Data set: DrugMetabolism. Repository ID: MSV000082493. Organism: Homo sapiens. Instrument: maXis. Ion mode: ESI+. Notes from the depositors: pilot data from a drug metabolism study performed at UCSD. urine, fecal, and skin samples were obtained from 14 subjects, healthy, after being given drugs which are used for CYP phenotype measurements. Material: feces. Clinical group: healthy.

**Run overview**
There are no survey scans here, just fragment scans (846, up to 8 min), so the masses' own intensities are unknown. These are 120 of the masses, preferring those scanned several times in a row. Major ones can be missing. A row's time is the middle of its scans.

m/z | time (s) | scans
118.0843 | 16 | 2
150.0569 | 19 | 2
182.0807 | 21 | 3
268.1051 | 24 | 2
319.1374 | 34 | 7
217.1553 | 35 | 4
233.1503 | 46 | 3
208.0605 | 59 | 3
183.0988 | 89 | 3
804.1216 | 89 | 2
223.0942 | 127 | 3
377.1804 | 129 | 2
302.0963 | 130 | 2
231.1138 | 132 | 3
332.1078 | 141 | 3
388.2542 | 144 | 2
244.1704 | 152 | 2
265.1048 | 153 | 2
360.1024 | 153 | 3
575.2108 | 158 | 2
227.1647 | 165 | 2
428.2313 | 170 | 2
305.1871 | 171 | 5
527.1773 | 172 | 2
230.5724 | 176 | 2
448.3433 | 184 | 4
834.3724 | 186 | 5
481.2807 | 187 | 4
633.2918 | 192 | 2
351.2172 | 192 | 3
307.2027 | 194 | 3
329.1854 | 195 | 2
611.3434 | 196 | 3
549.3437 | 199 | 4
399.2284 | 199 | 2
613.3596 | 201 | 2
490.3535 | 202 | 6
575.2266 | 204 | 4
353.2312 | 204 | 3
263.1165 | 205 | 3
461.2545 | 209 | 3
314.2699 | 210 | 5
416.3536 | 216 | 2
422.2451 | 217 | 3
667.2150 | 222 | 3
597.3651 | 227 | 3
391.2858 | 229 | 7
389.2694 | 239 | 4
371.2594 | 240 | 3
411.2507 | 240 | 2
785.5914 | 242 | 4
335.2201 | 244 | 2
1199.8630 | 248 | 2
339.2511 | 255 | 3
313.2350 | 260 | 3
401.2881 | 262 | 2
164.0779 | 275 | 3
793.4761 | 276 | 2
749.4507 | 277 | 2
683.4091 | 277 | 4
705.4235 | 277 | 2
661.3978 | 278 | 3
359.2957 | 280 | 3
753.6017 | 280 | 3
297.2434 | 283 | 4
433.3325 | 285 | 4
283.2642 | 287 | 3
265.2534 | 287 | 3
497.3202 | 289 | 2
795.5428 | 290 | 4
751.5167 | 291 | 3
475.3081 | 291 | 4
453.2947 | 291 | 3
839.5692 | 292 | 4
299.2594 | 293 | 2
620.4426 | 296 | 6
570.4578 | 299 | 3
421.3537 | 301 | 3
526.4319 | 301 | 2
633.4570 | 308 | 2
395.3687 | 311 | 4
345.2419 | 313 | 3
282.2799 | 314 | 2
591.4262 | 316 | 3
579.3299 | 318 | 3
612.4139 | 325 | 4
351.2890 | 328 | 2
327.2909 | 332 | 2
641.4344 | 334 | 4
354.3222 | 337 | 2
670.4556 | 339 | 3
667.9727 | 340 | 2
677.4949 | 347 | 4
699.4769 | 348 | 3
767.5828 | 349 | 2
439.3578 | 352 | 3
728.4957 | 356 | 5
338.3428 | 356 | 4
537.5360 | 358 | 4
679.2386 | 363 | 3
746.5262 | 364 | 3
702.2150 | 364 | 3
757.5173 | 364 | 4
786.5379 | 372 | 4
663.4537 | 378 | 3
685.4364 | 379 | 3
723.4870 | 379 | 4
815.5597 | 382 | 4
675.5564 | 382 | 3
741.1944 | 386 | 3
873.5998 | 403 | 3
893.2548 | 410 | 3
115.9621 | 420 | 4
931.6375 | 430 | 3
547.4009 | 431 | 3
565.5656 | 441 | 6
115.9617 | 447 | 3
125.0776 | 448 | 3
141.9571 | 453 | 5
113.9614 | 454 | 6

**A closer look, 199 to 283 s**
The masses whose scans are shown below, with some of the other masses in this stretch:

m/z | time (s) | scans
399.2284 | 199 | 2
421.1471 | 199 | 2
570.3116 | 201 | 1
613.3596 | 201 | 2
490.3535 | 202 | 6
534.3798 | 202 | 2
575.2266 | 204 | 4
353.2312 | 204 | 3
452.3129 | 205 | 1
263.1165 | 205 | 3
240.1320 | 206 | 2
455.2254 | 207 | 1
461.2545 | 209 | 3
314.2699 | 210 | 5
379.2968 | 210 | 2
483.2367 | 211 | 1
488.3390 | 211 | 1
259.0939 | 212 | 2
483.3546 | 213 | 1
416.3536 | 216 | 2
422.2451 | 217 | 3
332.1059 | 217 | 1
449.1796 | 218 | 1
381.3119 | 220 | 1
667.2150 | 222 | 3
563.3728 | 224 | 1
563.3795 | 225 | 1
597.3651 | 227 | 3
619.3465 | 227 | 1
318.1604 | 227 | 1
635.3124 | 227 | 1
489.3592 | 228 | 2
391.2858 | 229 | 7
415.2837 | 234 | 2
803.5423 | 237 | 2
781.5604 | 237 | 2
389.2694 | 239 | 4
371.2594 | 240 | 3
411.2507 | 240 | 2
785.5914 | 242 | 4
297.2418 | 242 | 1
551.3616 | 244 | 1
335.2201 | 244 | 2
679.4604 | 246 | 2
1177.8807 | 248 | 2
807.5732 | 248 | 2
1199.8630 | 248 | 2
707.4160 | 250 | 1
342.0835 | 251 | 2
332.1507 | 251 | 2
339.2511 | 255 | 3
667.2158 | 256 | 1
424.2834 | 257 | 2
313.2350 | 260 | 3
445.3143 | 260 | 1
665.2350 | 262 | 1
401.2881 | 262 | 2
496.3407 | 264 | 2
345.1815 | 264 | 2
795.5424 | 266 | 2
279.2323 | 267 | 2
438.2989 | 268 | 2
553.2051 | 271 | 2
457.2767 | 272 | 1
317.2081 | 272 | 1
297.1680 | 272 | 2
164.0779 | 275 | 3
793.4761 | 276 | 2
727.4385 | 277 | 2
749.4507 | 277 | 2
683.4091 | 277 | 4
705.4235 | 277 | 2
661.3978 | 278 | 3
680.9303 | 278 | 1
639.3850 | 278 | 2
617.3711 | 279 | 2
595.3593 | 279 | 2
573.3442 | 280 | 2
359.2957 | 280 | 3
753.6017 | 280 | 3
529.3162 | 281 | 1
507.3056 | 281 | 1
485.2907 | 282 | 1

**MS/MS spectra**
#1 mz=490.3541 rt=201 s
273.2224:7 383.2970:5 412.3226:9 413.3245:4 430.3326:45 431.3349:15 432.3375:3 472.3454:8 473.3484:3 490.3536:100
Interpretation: C29H48NO5+; most likely C29H47NO5 as [M+H]+. No structure assigned. Likely class: Steroids and steroid derivatives.
Candidates for C29H47NO5 [M+H]+, with the chance of each:
  CC(=O)OC1CC(CO)CNC12OC1CC3C4CCC5CC(O)CCC5(C)C4CCC3(C)C1C2C (in silico) (17%)
  not listed (83%)

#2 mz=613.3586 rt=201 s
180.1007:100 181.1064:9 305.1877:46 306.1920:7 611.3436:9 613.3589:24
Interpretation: Best ion formula, uncertain: C33H49N4O7+. Likely class: Tetrapyrroles and derivatives.

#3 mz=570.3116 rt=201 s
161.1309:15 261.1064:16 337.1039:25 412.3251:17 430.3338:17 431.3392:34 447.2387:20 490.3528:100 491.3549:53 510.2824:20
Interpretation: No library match. No formula scored well. Losses from the precursor: SO3 to 490.3528.

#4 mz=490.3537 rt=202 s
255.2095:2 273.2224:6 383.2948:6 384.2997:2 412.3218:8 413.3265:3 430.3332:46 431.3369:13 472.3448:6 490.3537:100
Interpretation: Fragments: 430.3332 C27H44NO3+, 412.3218 C27H42NO2+, 273.2224 C19H29O+. C29H48NO5+; most likely C29H47NO5 as [M+H]+. No structure assigned. Likely class: Steroids and steroid derivatives.
Candidates for C29H47NO5 [M+H]+, with the chance of each:
  CC(=O)OC1CC(CO)CNC12OC1CC3C4CCC5CC(O)CCC5(C)C4CCC3(C)C1C2C (in silico) (15%)
  CC(=O)OC1CCC2(C)C(CCC3C2CCC2(C)C3CC3OC4(NCC(CO)CC4O)C(C)C32)C1 (in silico) (3%)
  not listed (82%)

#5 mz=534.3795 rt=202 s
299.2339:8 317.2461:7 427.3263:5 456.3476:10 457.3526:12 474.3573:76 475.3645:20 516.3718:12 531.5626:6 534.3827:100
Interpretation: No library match. Ranked ion formulas (unconfirmed): C31H52NO6+, score 0.83. Losses from the precursor: C2H4O2 to 474.3573.

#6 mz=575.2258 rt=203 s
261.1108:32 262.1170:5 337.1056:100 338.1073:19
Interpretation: Best ion formula, uncertain: C31H36NaO9+.

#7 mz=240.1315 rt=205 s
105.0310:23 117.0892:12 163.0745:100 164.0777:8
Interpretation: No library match. Ranked ion formulas (unconfirmed): C11H18N3O3+, score 0.11.

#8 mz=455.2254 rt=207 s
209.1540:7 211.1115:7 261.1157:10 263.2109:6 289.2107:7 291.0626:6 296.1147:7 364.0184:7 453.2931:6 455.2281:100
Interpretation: Best ion formula, uncertain: C21H36NaO9+. Another ion of the same compound would help confirm this.

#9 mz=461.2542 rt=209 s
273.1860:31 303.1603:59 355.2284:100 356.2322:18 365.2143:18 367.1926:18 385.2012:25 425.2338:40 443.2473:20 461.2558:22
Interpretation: Fragment formulas: 355.2284 C23H31O3+, 303.1603 C18H23O4+. C26H37O7+; most likely C26H36O7 as [M+H]+. No structure assigned.

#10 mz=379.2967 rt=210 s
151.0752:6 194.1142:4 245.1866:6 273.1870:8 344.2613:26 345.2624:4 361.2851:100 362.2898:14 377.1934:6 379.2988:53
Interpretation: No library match. Ranked ion formulas (unconfirmed): C22H39N2O3+, score 0.52. The first would be C22H38N2O3 as [M+H]+. Under C22H39N2O3+: fragment formulas: 361.2851 C22H37N2O2+, 151.0752 C9H11O2+. Losses from the precursor: H2O to 361.2851.

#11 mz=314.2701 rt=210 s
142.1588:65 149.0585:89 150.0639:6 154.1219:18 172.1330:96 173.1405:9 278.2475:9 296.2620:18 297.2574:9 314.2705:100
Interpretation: Assigned product ions: 278.2475 C18H32NO+, 172.1330 C9H18NO2+, 154.1219 C9H16NO+, 142.1588 C9H20N+. Ion formula C18H36NO3+; adduct and structure open.

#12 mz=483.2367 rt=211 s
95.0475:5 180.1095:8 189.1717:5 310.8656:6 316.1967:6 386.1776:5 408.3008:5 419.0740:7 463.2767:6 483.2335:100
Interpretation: Elutes with scan 9, and together they fit one molecule, C26H36O7, as [M+H]+ there and [M+Na]+ here. So this ion is probably C26H36NaO7+.

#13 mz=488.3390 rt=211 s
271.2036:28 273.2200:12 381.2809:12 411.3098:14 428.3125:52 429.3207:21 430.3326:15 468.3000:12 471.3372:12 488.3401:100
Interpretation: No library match. Ranked ion formulas (unconfirmed): C29H46NO5+, score 0.16.

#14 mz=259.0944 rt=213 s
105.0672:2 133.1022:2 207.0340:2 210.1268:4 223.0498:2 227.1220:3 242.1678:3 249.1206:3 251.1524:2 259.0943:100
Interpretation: Best ion formula, uncertain: C13H16NaO4+. A better scan would help confirm this.

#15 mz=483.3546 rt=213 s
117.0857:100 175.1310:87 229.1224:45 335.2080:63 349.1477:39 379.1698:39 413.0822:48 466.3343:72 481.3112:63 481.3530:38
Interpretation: Best ion formula, uncertain: C24H51O9+. A better scan would help confirm this. Some main peaks are unassigned, so the spectrum may be mixed.

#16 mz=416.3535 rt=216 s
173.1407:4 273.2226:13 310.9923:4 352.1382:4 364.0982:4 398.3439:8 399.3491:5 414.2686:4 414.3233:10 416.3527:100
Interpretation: Fragment formulas: 398.3439 C27H44NO+, 273.2226 C19H29O+. Best ion formula, uncertain: C27H46NO2+.

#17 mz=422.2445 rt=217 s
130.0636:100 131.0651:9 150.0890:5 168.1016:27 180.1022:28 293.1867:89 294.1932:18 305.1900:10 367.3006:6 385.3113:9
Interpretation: Fragments: 180.1022 C10H14NO2+, 130.0636 C9H8N+. C25H32N3O3+; most likely C25H31N3O3 as [M+H]+. No structure assigned.

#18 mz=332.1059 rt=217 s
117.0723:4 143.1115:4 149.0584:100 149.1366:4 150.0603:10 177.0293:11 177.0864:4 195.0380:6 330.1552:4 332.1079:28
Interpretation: Best ion formula, uncertain: C12H24NNaO4PS+. Another ion of the same compound would help confirm this.

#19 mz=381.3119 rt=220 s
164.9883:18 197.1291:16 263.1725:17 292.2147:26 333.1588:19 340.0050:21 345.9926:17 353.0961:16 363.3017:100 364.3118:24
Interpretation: Best ion formula, uncertain: C22H41N2O3+. A better scan would help confirm this.

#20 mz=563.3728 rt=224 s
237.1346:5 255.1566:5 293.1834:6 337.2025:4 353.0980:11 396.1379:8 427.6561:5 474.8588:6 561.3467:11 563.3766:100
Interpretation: Best ion formula, uncertain: C27H56NaO10+. Another ion of the same compound would help confirm this.

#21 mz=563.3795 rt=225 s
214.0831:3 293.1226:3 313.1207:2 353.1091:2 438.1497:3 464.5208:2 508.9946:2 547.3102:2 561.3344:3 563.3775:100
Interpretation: Best ion formula, uncertain: C27H56NaO10+. Another ion of the same compound would help confirm this.

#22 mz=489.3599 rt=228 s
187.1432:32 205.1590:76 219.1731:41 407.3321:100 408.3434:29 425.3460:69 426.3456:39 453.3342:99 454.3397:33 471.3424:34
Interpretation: Fragment formulas: 453.3342 C30H45O3+, 407.3321 C29H43O+, 219.1731 C15H23O+, 205.1590 C14H21O+. C30H49O5+; most likely C30H48O5 as [M+H]+. No structure assigned. Likely class: Prenol lipids.
Candidates for C30H48O5 [M+H]+, with the chance of each:
  euscaphic acid, CC1CCC2(C(=O)O)CCC3(C)C(=CCC4C5(C)CC(O)C(O)C(C)(C)C5CCC43C)C2C1(C)O (8%)
  bayogenin, CC1(C)CCC2(C(=O)O)CCC3(C)C(=CCC4C5(C)CC(O)C(O)C(C)(CO)C5CCC43C)C2C1 (6%)
  Asiatic Acid, CC1CCC2(C(=O)O)CCC3(C)C(=CCC4C5(C)CC(O)C(O)C(C)(CO)C5CCC43C)C2C1C (6%)
  Madasiatic acid, CC1CCC2(C(=O)O)CCC3(C)C(=CCC4C5(C)CC(O)C(O)C(C)(C)C5C(O)CC43C)C2C1C (6%)
  not listed (74%)

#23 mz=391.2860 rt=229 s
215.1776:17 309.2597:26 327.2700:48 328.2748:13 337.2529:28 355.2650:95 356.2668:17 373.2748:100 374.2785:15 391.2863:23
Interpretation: Losses: H2O (water) to 373.2748, H4O2 (two waters) to 355.2650. Level 3: C24H38O4 | [M+H]+ | 12-Ketolithocholic acid or isomer | C12(C)CCC(O)CC1CCC1C2CC(=O)C2(C)C(C(C)CCC(=O)O)CCC12 Could also be 3a,7k-chenodeoxy-cholic-acid (CC(CCC(=O)O)C1CCC2C3C(=O)CC4CC(O)CCC4(C)C3CCC12C). (Steroids and steroid derivatives)

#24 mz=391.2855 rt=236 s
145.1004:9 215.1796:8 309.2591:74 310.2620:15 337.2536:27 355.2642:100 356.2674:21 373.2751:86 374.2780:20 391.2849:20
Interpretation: Fragments: 373.2751 C24H37O3+, 355.2642 C24H35O2+, 337.2536 C24H33O+, 309.2591 C23H33+. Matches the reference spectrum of 12-Ketolithocholic acid. Formula C24H38O4, ion [M+H]+, structure CC(CCC(=O)O)C1CCC2C3CCC4CC(O)CCC4(C)C3CC(=O)C12C. (Steroids and steroid derivatives)

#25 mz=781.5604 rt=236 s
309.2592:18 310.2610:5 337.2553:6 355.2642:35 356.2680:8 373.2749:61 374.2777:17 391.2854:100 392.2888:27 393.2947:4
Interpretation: Peaks explained: 391.2854 C24H39O4+, 373.2749 C24H37O3+, 355.2642 C24H35O2+. Ion formula C48H77O8+; adduct and structure open. Likely class: Steroids and steroid derivatives.

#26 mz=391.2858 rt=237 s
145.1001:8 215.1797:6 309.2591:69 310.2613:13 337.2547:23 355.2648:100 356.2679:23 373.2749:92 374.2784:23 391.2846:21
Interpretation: Losses: H2O (water) to 373.2749, H4O2 (two waters) to 355.2648. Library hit: 12-Ketolithocholic acid; C24H38O4; [M+H]+; CC(CCC(=O)O)C1CCC2C3CCC4CC(O)CCC4(C)C3CC(=O)C12C. Class: Lipids and lipid-like molecules / Steroids and steroid derivatives.

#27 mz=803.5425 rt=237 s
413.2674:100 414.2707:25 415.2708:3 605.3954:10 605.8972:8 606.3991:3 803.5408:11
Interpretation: Ion formula C48H76NaO8+; adduct and structure open. Likely class: Steroids and steroid derivatives.

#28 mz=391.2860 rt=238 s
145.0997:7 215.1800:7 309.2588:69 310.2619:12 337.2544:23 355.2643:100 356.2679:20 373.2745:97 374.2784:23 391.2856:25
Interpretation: The precursor loses H2O (water) to 373.2745, H4O2 (two waters) to 355.2643. [M+H]+ of 12-Ketolithocholic acid (C24H38O4); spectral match. C12CCC3C(CC(=O)C4(C)C(C(C)CCC(=O)O)CCC34)C1(C)CCC(O)C2. Compound class: Lipids and lipid-like molecules / Steroids and steroid derivatives.

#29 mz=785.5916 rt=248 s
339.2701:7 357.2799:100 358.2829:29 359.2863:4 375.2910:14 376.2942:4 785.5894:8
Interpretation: Ion formula C48H81O8+; adduct and structure open. Likely class: Steroids and steroid derivatives.

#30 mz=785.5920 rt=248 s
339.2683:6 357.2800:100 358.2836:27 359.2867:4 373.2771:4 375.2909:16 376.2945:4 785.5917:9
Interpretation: Peaks explained: 375.2909 C24H39O3+, 357.2800 C24H37O2+, 339.2683 C24H35O+. Ion formula C48H81O8+; adduct and structure open. Likely class: Steroids and steroid derivatives.

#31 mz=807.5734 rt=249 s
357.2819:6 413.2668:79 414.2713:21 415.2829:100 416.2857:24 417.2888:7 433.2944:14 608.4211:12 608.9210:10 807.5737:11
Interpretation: Ion formula C48H80NaO8+; adduct and structure open. Likely class: Steroids and steroid derivatives.

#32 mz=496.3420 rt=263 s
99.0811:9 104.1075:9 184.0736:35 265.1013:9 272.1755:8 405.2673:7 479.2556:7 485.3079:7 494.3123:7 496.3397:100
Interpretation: Fragment formulas: 104.1075 C5H14NO+, 99.0811 C6H11O+. LPC 16:0, C24H50NO7P, [M+H]+; lysophosphatidylcholine by its class-specific fragments.

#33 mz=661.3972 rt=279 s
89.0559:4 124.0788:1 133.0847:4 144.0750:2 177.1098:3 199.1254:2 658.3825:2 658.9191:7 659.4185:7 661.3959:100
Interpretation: Fragments: 177.1098 C8H17O4+, 133.0847 C6H13O3+. Best ion formula, uncertain: C30H61O15+.

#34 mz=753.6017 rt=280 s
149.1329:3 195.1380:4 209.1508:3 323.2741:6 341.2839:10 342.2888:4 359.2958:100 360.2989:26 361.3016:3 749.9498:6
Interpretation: Fragments: 359.2958 C24H39O2+, 341.2839 C24H37O+, 323.2741 C24H35+. Ion formula C48H81O6+; adduct and structure open. Likely class: Steroids and steroid derivatives.

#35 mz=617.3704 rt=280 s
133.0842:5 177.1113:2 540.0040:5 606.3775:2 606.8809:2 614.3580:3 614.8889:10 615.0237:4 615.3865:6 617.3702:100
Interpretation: Best ion formula, uncertain: C28H57O14+. A better scan would help confirm this.

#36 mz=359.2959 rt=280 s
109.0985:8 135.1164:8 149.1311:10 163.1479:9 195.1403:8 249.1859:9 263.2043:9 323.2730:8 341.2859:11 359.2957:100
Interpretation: Peaks explained: 341.2859 C24H37O+, 149.1311 C11H17+. Ion formula C24H39O2+; adduct and structure open. Likely class: Steroids and steroid derivatives.

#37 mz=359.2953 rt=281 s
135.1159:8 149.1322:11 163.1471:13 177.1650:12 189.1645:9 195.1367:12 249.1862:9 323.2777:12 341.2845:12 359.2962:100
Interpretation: Tentatively Lithocholic acid, CC(CCC(=O)O)C1CCC2C3CCC4CC(O)CCC4(C)C3CCC12C (C24H40O3, [M+H-H2O]+). Likely class: Steroids and steroid derivatives.
Candidates for C24H40O3 [M+H-H2O]+, with the chance of each:
  Lithocholic acid, CC(CCC(=O)O)C1CCC2C3CCC4CC(O)CCC4(C)C3CCC12C (51%)
  CC(CCC(=O)O)C1CCC2C3CCC4(O)CCCCC4(C)C3CCC12C (4%)
  CC(CCC(=O)O)C1CCC2C3CCC4CCCC(O)C4(C)C3CCC12C (4%)
  not listed (41%)

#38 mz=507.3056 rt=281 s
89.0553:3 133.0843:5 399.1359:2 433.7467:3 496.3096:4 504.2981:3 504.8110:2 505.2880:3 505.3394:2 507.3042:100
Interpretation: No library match. No formula scored well.

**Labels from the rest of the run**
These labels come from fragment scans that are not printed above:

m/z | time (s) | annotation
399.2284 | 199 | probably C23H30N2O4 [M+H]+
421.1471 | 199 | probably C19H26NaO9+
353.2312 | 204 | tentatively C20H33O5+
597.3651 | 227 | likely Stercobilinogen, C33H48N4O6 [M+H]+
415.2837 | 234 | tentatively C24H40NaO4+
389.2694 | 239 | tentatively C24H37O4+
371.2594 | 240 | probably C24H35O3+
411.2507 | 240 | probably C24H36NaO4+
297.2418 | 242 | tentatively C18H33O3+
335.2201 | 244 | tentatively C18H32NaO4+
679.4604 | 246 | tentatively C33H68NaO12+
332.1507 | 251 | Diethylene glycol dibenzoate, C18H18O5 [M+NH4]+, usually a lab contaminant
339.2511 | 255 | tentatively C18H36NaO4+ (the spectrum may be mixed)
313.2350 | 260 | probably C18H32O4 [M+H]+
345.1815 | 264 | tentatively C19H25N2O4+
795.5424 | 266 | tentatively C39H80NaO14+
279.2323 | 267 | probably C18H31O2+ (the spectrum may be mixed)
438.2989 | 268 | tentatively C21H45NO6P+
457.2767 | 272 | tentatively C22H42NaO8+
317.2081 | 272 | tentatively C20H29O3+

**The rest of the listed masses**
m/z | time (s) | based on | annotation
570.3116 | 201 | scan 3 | unassigned
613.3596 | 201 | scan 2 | tentatively C33H49N4O7+
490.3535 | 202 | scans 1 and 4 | probably C29H47NO5 [M+H]+
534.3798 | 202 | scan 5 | unassigned
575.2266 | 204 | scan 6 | tentatively C31H36NaO9+
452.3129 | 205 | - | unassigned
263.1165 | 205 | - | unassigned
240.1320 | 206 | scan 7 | unassigned
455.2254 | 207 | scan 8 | tentatively C21H36NaO9+
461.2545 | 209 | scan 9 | probably C26H36O7 [M+H]+
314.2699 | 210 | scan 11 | C18H36NO3+
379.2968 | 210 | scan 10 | unassigned
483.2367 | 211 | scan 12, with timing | probably [M+Na]+ of the molecule that gives 461.2545 (C26H36O7)
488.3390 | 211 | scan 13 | unassigned
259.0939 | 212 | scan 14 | tentatively C13H16NaO4+
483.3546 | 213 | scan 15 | tentatively C24H51O9+ (the spectrum may be mixed)
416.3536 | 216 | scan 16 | tentatively C27H46NO2+
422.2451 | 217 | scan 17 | probably C25H31N3O3 [M+H]+
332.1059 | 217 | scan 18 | tentatively C12H24NNaO4PS+
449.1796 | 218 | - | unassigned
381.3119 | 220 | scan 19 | tentatively C22H41N2O3+
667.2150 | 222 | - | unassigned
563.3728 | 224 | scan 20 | tentatively C27H56NaO10+
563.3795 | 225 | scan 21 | tentatively C27H56NaO10+
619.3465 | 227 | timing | probably [M+Na]+ of the molecule that gives 597.3651 (likely Stercobilinogen)
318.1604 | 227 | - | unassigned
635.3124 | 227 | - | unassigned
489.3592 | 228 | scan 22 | probably C30H48O5 [M+H]+
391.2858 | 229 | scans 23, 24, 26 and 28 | putatively 12-Ketolithocholic acid, C24H38O4 [M+H]+
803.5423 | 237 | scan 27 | C48H76NaO8+
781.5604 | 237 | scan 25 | C48H77O8+
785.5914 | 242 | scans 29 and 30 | C48H81O8+
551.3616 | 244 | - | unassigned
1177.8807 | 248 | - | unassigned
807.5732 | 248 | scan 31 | C48H80NaO8+
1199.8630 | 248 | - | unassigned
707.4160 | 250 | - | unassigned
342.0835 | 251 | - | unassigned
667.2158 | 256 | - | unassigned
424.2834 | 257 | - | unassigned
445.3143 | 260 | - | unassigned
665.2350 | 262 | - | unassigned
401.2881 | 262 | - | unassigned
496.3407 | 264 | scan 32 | LPC 16:0, C24H50NO7P [M+H]+
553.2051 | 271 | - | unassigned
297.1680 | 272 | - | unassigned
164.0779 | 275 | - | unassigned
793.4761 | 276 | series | likely a PEG-type polymer or detergent, in a series with steps of C2H4O
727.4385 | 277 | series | likely a PEG-type polymer or detergent, in a series with steps of C2H4O
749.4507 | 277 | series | likely a PEG-type polymer or detergent, in a series with steps of C2H4O
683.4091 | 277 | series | likely a PEG-type polymer or detergent, in a series with steps of C2H4O
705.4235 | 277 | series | likely a PEG-type polymer or detergent, in a series with steps of C2H4O
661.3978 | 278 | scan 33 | tentatively C30H61O15+, in a PEG-type series, so probably a contaminant
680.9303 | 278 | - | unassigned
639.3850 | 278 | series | likely a PEG-type polymer or detergent, in a series with steps of C2H4O
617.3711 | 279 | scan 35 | tentatively C28H57O14+, in a PEG-type series, so probably a contaminant
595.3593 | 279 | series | likely a PEG-type polymer or detergent, in a series with steps of C2H4O
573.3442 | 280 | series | likely a PEG-type polymer or detergent, in a series with steps of C2H4O
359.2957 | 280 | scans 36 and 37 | tentatively Lithocholic acid, C24H40O3 [M+H-H2O]+
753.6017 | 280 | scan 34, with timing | probably [2M+H]+ of the molecule that gives 359.2957 (tentatively Lithocholic acid)
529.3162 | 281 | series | likely a PEG-type polymer or detergent, in a series with steps of C2H4O
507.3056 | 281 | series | likely a PEG-type polymer or detergent, in a series with steps of C2H4O
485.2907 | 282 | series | likely a PEG-type polymer or detergent, in a series with steps of C2H4O

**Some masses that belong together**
- At 209 s, 2 masses probably come from one molecule, C26H36O7: 461.2545 [M+H]+ and 483.2367 [M+Na]+.
- At 227 s, 2 masses probably come from one molecule, likely Stercobilinogen (C33H48N4O6): 597.3651 [M+H]+ and 619.3465 [M+Na]+.
- At 280 s, 2 masses probably come from one molecule, tentatively Lithocholic acid (C24H40O3): 359.2957 [M+H-H2O]+ and 753.6017 [2M+H]+.